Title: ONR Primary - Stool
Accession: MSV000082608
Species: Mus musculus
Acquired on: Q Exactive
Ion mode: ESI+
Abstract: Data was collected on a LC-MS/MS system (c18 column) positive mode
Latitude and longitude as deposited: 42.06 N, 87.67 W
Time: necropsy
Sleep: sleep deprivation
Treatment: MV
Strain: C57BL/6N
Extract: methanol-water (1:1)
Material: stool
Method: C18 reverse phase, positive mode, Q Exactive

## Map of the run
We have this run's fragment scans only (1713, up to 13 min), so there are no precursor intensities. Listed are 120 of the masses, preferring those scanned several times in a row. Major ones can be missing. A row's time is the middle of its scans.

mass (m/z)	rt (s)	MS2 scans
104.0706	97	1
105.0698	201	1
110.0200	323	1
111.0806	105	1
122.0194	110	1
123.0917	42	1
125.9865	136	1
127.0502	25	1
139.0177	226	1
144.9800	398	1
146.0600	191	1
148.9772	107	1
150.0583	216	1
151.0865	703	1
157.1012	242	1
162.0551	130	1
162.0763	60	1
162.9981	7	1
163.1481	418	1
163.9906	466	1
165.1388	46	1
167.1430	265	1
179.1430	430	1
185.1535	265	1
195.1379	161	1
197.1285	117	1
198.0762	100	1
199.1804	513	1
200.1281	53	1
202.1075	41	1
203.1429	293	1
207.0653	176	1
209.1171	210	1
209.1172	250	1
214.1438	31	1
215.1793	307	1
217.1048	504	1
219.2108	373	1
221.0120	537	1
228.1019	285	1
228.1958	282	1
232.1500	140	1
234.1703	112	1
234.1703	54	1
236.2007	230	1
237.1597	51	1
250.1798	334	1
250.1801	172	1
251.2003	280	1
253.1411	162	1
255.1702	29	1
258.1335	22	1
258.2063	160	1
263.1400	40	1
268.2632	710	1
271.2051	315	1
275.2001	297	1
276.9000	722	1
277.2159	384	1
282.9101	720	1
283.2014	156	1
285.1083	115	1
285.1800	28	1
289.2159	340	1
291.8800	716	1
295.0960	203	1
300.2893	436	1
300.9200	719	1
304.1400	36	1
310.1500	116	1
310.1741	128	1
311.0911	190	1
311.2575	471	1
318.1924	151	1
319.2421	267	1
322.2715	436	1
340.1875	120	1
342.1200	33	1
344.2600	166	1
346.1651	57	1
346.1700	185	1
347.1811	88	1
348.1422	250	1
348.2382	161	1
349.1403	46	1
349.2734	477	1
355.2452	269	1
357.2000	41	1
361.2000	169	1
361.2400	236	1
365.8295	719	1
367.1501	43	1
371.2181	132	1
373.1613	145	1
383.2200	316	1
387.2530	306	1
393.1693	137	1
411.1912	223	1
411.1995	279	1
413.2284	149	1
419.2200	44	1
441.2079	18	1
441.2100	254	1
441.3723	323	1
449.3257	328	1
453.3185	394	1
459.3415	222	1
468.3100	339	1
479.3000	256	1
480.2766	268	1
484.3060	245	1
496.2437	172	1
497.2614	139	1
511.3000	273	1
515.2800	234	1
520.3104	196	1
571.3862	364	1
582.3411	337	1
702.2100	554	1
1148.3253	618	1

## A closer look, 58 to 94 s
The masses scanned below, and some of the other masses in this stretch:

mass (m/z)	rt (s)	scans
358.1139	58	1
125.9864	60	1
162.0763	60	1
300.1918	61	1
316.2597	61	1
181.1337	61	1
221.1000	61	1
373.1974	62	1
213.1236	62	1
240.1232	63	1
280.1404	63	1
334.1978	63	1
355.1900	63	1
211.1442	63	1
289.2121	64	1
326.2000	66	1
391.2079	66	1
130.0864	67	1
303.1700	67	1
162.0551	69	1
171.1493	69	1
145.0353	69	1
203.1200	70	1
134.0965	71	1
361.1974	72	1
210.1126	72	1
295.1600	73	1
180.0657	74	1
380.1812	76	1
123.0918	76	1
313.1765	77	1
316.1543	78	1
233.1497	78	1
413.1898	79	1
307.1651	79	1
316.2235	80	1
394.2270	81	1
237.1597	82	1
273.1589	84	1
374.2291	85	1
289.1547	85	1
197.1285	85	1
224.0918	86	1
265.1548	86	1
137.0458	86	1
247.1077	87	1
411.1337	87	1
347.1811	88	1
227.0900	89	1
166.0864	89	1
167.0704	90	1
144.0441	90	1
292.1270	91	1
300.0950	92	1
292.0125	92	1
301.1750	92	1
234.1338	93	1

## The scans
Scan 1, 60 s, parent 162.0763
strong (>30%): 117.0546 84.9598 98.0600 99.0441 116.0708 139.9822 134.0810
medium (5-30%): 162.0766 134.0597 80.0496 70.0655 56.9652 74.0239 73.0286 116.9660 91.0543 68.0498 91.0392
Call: Likely formula C6H11NO4 ([M+H]+, ion C6H12NO4+).
Peaks:
- m/z 68.0498 C4H6N+ (loss of C2H6O4)
- m/z 70.0655 C4H8N+ (loss of C2H4O4)
- m/z 73.0286 C3H5O2+ (loss of C3H7NO2)
- m/z 74.0239 C2H4NO2+ (loss of C4H8O2)
- m/z 80.0496 C5H6N+
- m/z 91.0392 C3H7O3+ (loss of C3H5NO)
- m/z 98.0600 C5H8NO+ (loss of CH2O2 + H2O)
- m/z 99.0441 C5H7O2+ (loss of CH5NO2)
- m/z 116.0708 C5H10NO2+ (loss of CH2O2)
- m/z 117.0546 C5H9O3+ (loss of CH3NO)
- m/z 134.0810 C5H12NO3+ (loss of CO)
- m/z 162.0766 C6H12NO4+ precursor
Possible structures (probability):
- 2-Amino-3-methylpentanedioic acid, CC(CC(=O)O)C(N)C(=O)O as [M+H]+, p=0.12
- CC(O)C(O)C(O)C(N)C(=O)O as [M+H-H2O]+ (in silico), p=0.03
- other, p=0.85

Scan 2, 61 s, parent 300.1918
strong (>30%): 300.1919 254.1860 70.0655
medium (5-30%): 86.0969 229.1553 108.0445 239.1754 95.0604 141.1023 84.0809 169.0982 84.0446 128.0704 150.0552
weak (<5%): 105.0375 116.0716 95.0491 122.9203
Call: Likely formula C14H25N3O4 ([M+H]+, ion C14H26N3O4+).
Peaks:
- m/z 70.0655 C4H8N+
- m/z 84.0446 C4H6NO+
- m/z 84.0809 C5H10N+
- m/z 86.0969 C5H12N+
- m/z 95.0491 C6H7O+
- m/z 95.0604 C5H7N2+
- m/z 108.0445 C6H6NO+
- m/z 116.0716 C5H10NO2+
- m/z 128.0704 C6H10NO2+
- m/z 141.1023 C7H13N2O+
- m/z 150.0552 C8H8NO2+
- m/z 169.0982 C8H13N2O2+
- m/z 229.1553 C11H21N2O3+ (loss of C3H5NO)
- m/z 239.1754 C13H23N2O2+ (loss of CH3NO2)
- m/z 254.1860 C13H24N3O2+ (loss of CH2O2)
- m/z 300.1919 C14H26N3O4+ precursor

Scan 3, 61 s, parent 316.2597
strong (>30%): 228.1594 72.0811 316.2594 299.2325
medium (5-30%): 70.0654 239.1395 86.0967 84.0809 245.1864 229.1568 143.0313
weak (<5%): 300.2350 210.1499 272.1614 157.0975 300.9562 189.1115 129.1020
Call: Likely formula C16H33N3O3 ([M+H]+, ion C16H34N3O3+).
Peaks:
- m/z 70.0654 C4H8N+
- m/z 72.0811 C4H10N+
- m/z 84.0809 C5H10N+
- m/z 86.0967 C5H12N+
- m/z 157.0975 C7H13N2O2+
- m/z 228.1594 C12H22NO3+ (loss of C4H12N2)
- m/z 245.1864 C12H25N2O3+ (loss of C4H9N)
- m/z 299.2325 C16H31N2O3+ (loss of NH3)
- m/z 316.2594 C16H34N3O3+ precursor
Possible structures for C16H33N3O3 [M+H]+ (probability):
- NCCCCNCCCNC(=O)CCCCCCCC(=O)O (in silico), p=0.14
- NCCCNCCCCNC(=O)CCCCCCCC(=O)O (in silico), p=0.06
- other, p=0.80

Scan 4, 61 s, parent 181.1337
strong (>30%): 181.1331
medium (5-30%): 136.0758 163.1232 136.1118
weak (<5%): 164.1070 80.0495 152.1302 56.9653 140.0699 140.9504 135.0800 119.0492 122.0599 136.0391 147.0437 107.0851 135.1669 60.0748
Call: Tentative composition C10H17N2O+. May be an in-source fragment.
Peaks:
- m/z 80.0495 C5H6N+
- m/z 107.0851 C8H11+ (loss of C2H6N2O)
- m/z 122.0599 C7H8NO+ (loss of C3H9N)
- m/z 135.0800 C9H11O+ (loss of CH6N2)
- m/z 136.0758 C8H10NO+ (loss of C2H7N)
- m/z 136.1118 C9H14N+ (loss of CH3NO)
- m/z 163.1232 C10H15N2+ (loss of H2O)
- m/z 164.1070 C10H14NO+ (loss of NH3)
- m/z 181.1331 C10H17N2O+ precursor

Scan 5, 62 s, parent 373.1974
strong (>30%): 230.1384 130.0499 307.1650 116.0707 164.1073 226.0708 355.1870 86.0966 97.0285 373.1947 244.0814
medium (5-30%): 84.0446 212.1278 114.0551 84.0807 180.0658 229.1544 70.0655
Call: The ion is C17H29N2O7+. Likely class: Carboxylic acids and derivatives.
Peaks:
- m/z 70.0655 C4H8N+
- m/z 84.0446 C4H6NO+
- m/z 84.0807 C5H10N+
- m/z 86.0966 C5H12N+
- m/z 97.0285 C5H5O2+
- m/z 114.0551 C5H8NO2+
- m/z 116.0707 C5H10NO2+
- m/z 130.0499 C5H8NO3+
- m/z 164.1073 C10H14NO+
- m/z 180.0658 C9H10NO3+
- m/z 212.1278 C11H18NO3+
- m/z 226.0708 C10H12NO5+
- m/z 229.1544 C11H21N2O3+
- m/z 230.1384 C11H20NO4+
- m/z 244.0814 C10H14NO6+
- m/z 307.1650 C16H23N2O4+
- m/z 355.1870 C17H27N2O6+ (loss of H2O)
- m/z 373.1947 C17H29N2O7+ precursor

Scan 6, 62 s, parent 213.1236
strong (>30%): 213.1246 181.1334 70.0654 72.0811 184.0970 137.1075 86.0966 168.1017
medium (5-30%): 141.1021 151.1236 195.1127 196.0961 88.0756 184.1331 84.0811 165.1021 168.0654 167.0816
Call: The ion is C10H17N2O3+. Likely class: Carboxylic acids and derivatives.
Peaks:
- m/z 70.0654 C4H8N+
- m/z 72.0811 C4H10N+
- m/z 84.0811 C5H10N+
- m/z 86.0966 C5H12N+
- m/z 88.0756 C4H10NO+
- m/z 137.1075 C8H13N2+ (loss of C2H4O3)
- m/z 141.1021 C7H13N2O+ (loss of C3H4O2)
- m/z 151.1236 C9H15N2+ (loss of CH2O3)
- m/z 165.1021 C9H13N2O+ (loss of CH4O2)
- m/z 167.0816 C8H11N2O2+ (loss of C2H6O)
- m/z 168.0654 C8H10NO3+ (loss of C2H7N)
- m/z 168.1017 C9H14NO2+ (loss of CH3NO)
- m/z 184.0970 C9H14NO3+ (loss of CH3N)
- m/z 195.1127 C10H15N2O2+ (loss of H2O)
- m/z 196.0961 C10H14NO3+ (loss of NH3)
- m/z 213.1246 C10H17N2O3+ precursor

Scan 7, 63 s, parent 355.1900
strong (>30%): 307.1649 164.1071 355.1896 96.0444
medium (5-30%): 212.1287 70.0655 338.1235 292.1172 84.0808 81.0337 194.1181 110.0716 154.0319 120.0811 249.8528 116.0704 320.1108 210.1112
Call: Fragments with one fitting formula: 164.1071 C10H14NO+, 120.0811 C8H10N+, 116.0704 C5H10NO2+, 96.0444 C5H6NO+, 84.0808 C5H10N+, 81.0337 C5H5O+, 70.0655 C4H8N+. Possible markers: 70.0655 (proline immonium). Formula: undetermined. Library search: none.

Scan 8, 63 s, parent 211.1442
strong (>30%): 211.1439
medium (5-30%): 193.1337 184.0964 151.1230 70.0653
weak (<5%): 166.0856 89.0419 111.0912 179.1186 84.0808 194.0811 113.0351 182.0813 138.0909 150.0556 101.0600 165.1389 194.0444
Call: The ion is C11H19N2O2+.
Peaks:
- m/z 70.0653 C4H8N+
- m/z 84.0808 C5H10N+
- m/z 101.0600 C5H9O2+
- m/z 111.0912 C6H11N2+
- m/z 113.0351 C4H5N2O2+ (loss of C7H14)
- m/z 138.0909 C8H12NO+ (loss of C3H7NO)
- m/z 151.1230 C9H15N2+ (loss of C2H4O2)
- m/z 165.1389 C10H17N2+ (loss of CH2O2)
- m/z 166.0856 C9H12NO2+ (loss of C2H7N)
- m/z 179.1186 C10H15N2O+ (loss of CH4O)
- m/z 193.1337 C11H17N2O+ (loss of H2O)
- m/z 211.1439 C11H19N2O2+ precursor

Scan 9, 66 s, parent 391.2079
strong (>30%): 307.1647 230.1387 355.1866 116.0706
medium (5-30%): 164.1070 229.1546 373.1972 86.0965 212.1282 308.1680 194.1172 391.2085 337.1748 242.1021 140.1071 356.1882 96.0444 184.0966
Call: Likely formula C17H30N2O8 ([M+H]+, ion C17H31N2O8+). Likely class: Carboxylic acids and derivatives.
Peaks:
- m/z 86.0965 C5H12N+
- m/z 96.0444 C5H6NO+
- m/z 116.0706 C5H10NO2+
- m/z 140.1071 C8H14NO+
- m/z 164.1070 C10H14NO+
- m/z 184.0966 C9H14NO3+
- m/z 194.1172 C11H16NO2+
- m/z 212.1282 C11H18NO3+
- m/z 229.1546 C11H21N2O3+
- m/z 230.1387 C11H20NO4+
- m/z 242.1021 C11H16NO5+
- m/z 307.1647 C16H23N2O4+
- m/z 337.1748 C17H25N2O5+ (loss of 3 H2O)
- m/z 355.1866 C17H27N2O6+ (loss of 2 H2O)
- m/z 373.1972 C17H29N2O7+ (loss of H2O)
- m/z 391.2085 C17H31N2O8+ precursor
Possible structures for C17H30N2O8 [M+H]+ (probability):
- CC(C)CC(NCC(=O)C(O)C(O)C(O)CO)C(=O)N1CCCC1C(=O)O (in silico), p=0.15
- other, p=0.85

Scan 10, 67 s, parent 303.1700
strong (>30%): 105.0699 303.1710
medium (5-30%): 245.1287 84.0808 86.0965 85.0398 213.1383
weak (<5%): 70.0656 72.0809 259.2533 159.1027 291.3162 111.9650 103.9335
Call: Likely formula C17H22N2O3 ([M+H]+, ion C17H23N2O3+).
Peaks:
- m/z 70.0656 C4H8N+
- m/z 72.0809 C4H10N+
- m/z 84.0808 C5H10N+
- m/z 85.0398 C3H5N2O+
- m/z 86.0965 C5H12N+
- m/z 105.0699 C8H9+
- m/z 213.1383 C14H17N2+ (loss of C3H6O3)
- m/z 245.1287 C14H17N2O2+ (loss of C3H6O)
- m/z 303.1710 C17H23N2O3+ precursor

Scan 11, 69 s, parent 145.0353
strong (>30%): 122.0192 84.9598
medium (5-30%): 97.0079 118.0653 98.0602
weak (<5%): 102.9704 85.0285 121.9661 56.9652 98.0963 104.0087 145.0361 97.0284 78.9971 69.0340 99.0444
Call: Formula: undetermined. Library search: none.

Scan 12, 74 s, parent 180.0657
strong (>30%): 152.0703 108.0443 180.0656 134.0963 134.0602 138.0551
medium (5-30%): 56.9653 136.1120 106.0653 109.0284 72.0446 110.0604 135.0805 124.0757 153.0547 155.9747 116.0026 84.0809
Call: Likely formula C9H9NO3 ([M+H]+, ion C9H10NO3+).
Peaks:
- m/z 72.0446 C3H6NO+
- m/z 106.0653 C7H8N+ (loss of C2H2O3)
- m/z 108.0443 C6H6NO+ (loss of C3H4O2)
- m/z 109.0284 C6H5O2+ (loss of C3H5NO)
- m/z 110.0604 C6H8NO+ (loss of C3H2O2)
- m/z 124.0757 C7H10NO+ (loss of C2O2)
- m/z 134.0602 C8H8NO+ (loss of CH2O2)
- m/z 138.0551 C7H8NO2+ (loss of C2H2O)
- m/z 152.0703 C8H10NO2+ (loss of CO)
- m/z 153.0547 C8H9O3+ (loss of HCN)
- m/z 180.0656 C9H10NO3+ precursor

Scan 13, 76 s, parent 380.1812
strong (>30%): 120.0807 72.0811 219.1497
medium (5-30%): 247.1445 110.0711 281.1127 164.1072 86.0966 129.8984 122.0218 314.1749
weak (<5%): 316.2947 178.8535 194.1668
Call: Tentatively Val-Phe-Asp, CC(C)C(N)C(=O)NC(Cc1ccccc1)C(=O)NC(CC(=O)O)C(=O)O or a related isomer (C18H25N3O6, [M+H]+). Likely class: Polypeptides.
Peaks:
- m/z 72.0811 C4H10N+
- m/z 86.0966 C5H12N+
- m/z 110.0711 C5H8N3+
- m/z 120.0807 C8H10N+
- m/z 164.1072 C10H14NO+
- m/z 219.1497 C13H19N2O+
- m/z 247.1445 C14H19N2O2+
- m/z 281.1127 C13H17N2O5+ (loss of C5H9NO)

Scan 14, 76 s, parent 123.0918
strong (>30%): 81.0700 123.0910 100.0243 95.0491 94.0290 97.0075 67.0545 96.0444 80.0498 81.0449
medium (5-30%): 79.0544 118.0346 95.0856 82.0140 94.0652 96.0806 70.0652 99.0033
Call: Tentative composition C7H11N2+. May be an in-source fragment.

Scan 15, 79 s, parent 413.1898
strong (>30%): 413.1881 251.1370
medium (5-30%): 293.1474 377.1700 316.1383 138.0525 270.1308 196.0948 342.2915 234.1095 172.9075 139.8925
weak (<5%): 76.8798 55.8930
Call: Tentative composition C17H30N2NaO8+.
Peaks:
- m/z 138.0525 C5H9NNaO2+
- m/z 196.0948 C8H15NNaO3+
- m/z 234.1095 C11H17NNaO3+
- m/z 251.1370 C11H20N2NaO3+
- m/z 270.1308 C11H21NNaO5+
- m/z 293.1474 C13H22N2NaO4+
- m/z 413.1881 C17H30N2NaO8+ precursor

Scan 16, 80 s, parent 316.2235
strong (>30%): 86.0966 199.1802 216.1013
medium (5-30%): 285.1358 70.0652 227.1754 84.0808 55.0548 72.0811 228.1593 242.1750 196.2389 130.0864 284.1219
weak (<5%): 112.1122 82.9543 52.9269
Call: Likely formula C15H29N3O4 ([M+H]+, ion C15H30N3O4+).
Peaks:
- m/z 55.0548 C4H7+
- m/z 70.0652 C4H8N+
- m/z 72.0811 C4H10N+
- m/z 84.0808 C5H10N+
- m/z 86.0966 C5H12N+
- m/z 112.1122 C7H14N+
- m/z 130.0864 C6H12NO2+
- m/z 199.1802 C11H23N2O+
- m/z 227.1754 C12H23N2O2+ (loss of C3H7NO2)
- m/z 228.1593 C12H22NO3+ (loss of C3H8N2O)
- m/z 242.1750 C13H24NO3+ (loss of C2H6N2O)
Possible structures for C15H29N3O4 [M+H]+ (probability):
- Ile-Ile-Ala, CCC(C)C(N)C(=O)NC(C(=O)NC(C)C(=O)O)C(C)CC, p=0.08
- Leu-Leu-Ala, CC(C)CC(N)C(=O)NC(CC(C)C)C(=O)NC(C)C(=O)O, p=0.06
- Ile-Leu-Ala, CCC(C)C(N)C(=O)NC(CC(C)C)C(=O)NC(C)C(=O)O, p=0.06
- Leu-Ile-Ala, CCC(C)C(NC(=O)C(N)CC(C)C)C(=O)NC(C)C(=O)O, p=0.05
- other, p=0.75

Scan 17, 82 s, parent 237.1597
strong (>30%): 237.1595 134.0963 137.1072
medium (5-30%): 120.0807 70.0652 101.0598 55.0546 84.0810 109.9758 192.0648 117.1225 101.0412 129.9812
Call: The ion is C13H21N2O2+.
Peaks:
- m/z 55.0546 C4H7+
- m/z 70.0652 C4H8N+
- m/z 84.0810 C5H10N+
- m/z 101.0598 C5H9O2+
- m/z 120.0807 C8H10N+
- m/z 134.0963 C9H12N+
- m/z 137.1072 C8H13N2+
- m/z 237.1595 C13H21N2O2+ precursor
Possible structures for C13H20N2O2 [M+H]+ (probability):
- Levodropropizine, OCC(O)CN1CCN(c2ccccc2)CC1, p=0.13
- other, p=0.87

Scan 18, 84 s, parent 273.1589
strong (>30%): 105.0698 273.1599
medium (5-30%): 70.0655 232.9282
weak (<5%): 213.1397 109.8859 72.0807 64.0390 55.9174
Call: Tentative composition C16H21N2O2+.
Peaks:
- m/z 70.0655 C4H8N+
- m/z 105.0698 C8H9+
- m/z 213.1397 C14H17N2+ (loss of C2H4O2)
- m/z 273.1599 C16H21N2O2+ precursor

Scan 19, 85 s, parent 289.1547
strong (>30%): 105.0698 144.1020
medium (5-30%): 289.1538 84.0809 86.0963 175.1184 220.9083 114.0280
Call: Tentative composition C16H21N2O3+. Another ion of the same compound would help confirm this.
Peaks:
- m/z 84.0809 C5H10N+
- m/z 86.0963 C5H12N+
- m/z 105.0698 C8H9+
- m/z 144.1020 C7H14NO2+
- m/z 289.1538 C16H21N2O3+ precursor

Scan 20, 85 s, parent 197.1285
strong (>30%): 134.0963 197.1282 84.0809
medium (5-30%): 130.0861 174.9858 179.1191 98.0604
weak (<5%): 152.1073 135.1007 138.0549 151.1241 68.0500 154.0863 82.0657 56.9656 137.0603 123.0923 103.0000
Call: The ion is C10H17N2O2+. Likely class: Carboxylic acids and derivatives.
Peaks:
- m/z 84.0809 C5H10N+
- m/z 98.0604 C5H8NO+ (loss of C5H9NO)
- m/z 130.0861 C6H12NO2+ (loss of C4H5N)
- m/z 134.0963 C9H12N+ (loss of CH5NO2)
- m/z 197.1282 C10H17N2O2+ precursor

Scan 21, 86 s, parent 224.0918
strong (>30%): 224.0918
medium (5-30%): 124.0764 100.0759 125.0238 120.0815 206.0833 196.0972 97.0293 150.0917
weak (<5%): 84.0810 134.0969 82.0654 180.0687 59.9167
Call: The ion is C11H14NO4+.
Peaks:
- m/z 82.0654 C5H8N+
- m/z 84.0810 C5H10N+
- m/z 97.0293 C5H5O2+
- m/z 100.0759 C5H10NO+
- m/z 120.0815 C8H10N+
- m/z 124.0764 C7H10NO+
- m/z 125.0238 C6H5O3+ (loss of C5H9NO)
- m/z 134.0969 C9H12N+ (loss of C2H2O4)
- m/z 150.0917 C9H12NO+ (loss of C2H2O3)
- m/z 196.0972 C10H14NO3+ (loss of CO)
- m/z 224.0918 C11H14NO4+ precursor
Possible structures (probability):
- O=c1cc(CO)oc(CN2CCOCC2)c1O as [M+H-H2O]+, p=0.07
- 1-[(5-hydroxy-4-oxopyran-2-yl)methyl]piperidin-4-one, O=C1CCN(Cc2cc(=O)c(O)co2)CC1 as [M+H]+, p=0.03
- other, p=0.90

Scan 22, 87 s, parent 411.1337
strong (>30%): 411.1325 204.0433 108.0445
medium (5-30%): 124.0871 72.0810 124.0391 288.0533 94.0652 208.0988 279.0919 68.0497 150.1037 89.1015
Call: Tentative composition C17H23N4O6S+.
Peaks:
- m/z 68.0497 C4H6N+
- m/z 72.0810 C4H10N+
- m/z 94.0652 C6H8N+
- m/z 108.0445 C6H6NO+
- m/z 124.0391 C6H6NO2+
- m/z 124.0871 C6H10N3+
- m/z 150.1037 C10H14O+•
- m/z 204.0433 C6H10N3O3S+
- m/z 279.0919 C12H15N4O2S+
- m/z 288.0533 C11H14NO6S+
- m/z 411.1325 C17H23N4O6S+ precursor
Possible structures for C17H22N4O6S [M+H]+ (probability):
- Cc1cc(C)nc(NS(=O)(=O)c2ccc(NC3OCC(O)C(O)C3O)cc2)n1 (in silico), p=0.12
- other, p=0.88

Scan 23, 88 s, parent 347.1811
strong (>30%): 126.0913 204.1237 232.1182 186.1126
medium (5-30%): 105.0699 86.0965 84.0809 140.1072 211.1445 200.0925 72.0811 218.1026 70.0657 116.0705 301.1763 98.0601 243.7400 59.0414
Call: Best formula C15H26N2O7 as [M+H]+; not identified further.
Peaks:
- m/z 70.0657 C4H8N+
- m/z 72.0811 C4H10N+
- m/z 84.0809 C5H10N+
- m/z 86.0965 C5H12N+
- m/z 98.0601 C5H8NO+
- m/z 105.0699 C8H9+
- m/z 116.0705 C5H10NO2+
- m/z 126.0913 C7H12NO+
- m/z 140.1072 C8H14NO+
- m/z 186.1126 C9H16NO3+
- m/z 200.0925 C9H14NO4+
- m/z 204.1237 C9H18NO4+
- m/z 211.1445 C11H19N2O2+
- m/z 218.1026 C9H16NO5+
- m/z 232.1182 C10H18NO5+
- m/z 301.1763 C14H25N2O5+ (loss of CH2O2)

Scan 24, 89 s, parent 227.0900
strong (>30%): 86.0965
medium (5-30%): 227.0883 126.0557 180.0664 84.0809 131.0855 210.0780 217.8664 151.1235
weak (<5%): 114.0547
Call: Fragments with one fitting formula: 84.0809 C5H10N+. Formula: undetermined. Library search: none.

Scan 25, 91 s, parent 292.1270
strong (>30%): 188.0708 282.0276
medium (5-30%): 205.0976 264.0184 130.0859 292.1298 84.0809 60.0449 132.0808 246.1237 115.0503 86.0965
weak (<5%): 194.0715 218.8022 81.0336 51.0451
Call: [M+H]+ of C14H17N3O4; probably NC(CO)C(=O)NC(Cc1c[nH]c2ccccc12)C(=O)O or a near isomer. Likely class: Carboxylic acids and derivatives.
Peaks:
- m/z 60.0449 C2H6NO+
- m/z 81.0336 C5H5O+
- m/z 84.0809 C5H10N+
- m/z 86.0965 C5H12N+
- m/z 115.0503 C4H7N2O2+
- m/z 130.0859 C6H12NO2+
- m/z 132.0808 C9H10N+
- m/z 188.0708 C11H10NO2+
- m/z 194.0715 C12H8N3+
- m/z 205.0976 C11H13N2O2+ (loss of C3H5NO2)
- m/z 246.1237 C13H16N3O2+ (loss of CH2O2)
- m/z 292.1298 C14H18N3O4+ precursor

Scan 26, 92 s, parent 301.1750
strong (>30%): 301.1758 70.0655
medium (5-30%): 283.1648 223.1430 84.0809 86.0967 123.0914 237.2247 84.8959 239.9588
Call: Tentative composition C14H25N2O5+.
Peaks:
- m/z 70.0655 C4H8N+
- m/z 84.0809 C5H10N+
- m/z 86.0967 C5H12N+
- m/z 123.0914 C7H11N2+
- m/z 283.1648 C14H23N2O4+ (loss of H2O)
- m/z 301.1758 C14H25N2O5+ precursor

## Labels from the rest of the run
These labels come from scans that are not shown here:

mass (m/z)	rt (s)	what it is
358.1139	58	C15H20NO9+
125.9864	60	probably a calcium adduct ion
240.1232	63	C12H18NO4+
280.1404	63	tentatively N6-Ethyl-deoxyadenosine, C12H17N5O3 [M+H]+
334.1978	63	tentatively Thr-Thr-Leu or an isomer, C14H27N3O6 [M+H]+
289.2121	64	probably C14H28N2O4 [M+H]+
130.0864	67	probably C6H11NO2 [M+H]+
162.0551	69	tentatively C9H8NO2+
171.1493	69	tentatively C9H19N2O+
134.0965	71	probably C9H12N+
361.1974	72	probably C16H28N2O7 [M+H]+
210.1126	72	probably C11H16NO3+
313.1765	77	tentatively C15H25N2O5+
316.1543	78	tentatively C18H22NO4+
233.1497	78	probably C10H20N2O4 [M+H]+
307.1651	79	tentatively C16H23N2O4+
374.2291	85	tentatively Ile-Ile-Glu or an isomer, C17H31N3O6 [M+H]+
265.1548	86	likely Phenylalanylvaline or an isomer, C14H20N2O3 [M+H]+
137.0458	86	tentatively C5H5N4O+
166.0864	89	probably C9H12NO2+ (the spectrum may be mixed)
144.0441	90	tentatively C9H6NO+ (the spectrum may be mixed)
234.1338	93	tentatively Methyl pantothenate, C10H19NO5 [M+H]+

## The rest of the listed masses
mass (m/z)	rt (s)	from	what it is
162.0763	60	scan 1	probably C6H11NO4 [M+H]+
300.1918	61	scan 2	probably C14H25N3O4 [M+H]+
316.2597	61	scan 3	probably C16H33N3O3 [M+H]+
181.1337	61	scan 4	tentatively C10H17N2O+
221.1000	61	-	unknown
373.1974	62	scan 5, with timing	probably [M+H-H2O]+ of the molecule that gives 391.2079 (C17H30N2O8)
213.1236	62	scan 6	C10H17N2O3+
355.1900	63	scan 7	unknown
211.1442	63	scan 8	C11H19N2O2+
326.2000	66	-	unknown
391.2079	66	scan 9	probably C17H30N2O8 [M+H]+
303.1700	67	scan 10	probably C17H22N2O3 [M+H]+
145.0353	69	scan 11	unknown
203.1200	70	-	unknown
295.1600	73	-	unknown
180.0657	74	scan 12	probably C9H9NO3 [M+H]+
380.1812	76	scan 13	tentatively Val-Phe-Asp or an isomer, C18H25N3O6 [M+H]+
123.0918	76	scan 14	tentatively C7H11N2+
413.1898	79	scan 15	tentatively C17H30N2NaO8+
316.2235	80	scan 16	probably C15H29N3O4 [M+H]+
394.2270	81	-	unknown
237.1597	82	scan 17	C13H21N2O2+
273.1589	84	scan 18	tentatively C16H21N2O2+
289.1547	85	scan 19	tentatively C16H21N2O3+
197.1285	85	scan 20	C10H17N2O2+
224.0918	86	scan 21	C11H14NO4+
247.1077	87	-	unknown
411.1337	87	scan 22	tentatively C17H23N4O6S+
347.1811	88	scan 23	probably C15H26N2O7 [M+H]+
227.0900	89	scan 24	unknown
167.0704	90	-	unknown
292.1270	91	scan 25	likely NC(CO)C(=O)NC(Cc1c[nH]c2ccccc12)C(=O)O or an isomer, C14H17N3O4 [M+H]+
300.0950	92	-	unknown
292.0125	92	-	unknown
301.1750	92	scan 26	tentatively C14H25N2O5+

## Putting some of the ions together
- At 66 s, 2 masses probably come from one molecule, C17H30N2O8: 391.2079 [M+H]+ and 373.1974 [M+H-H2O]+.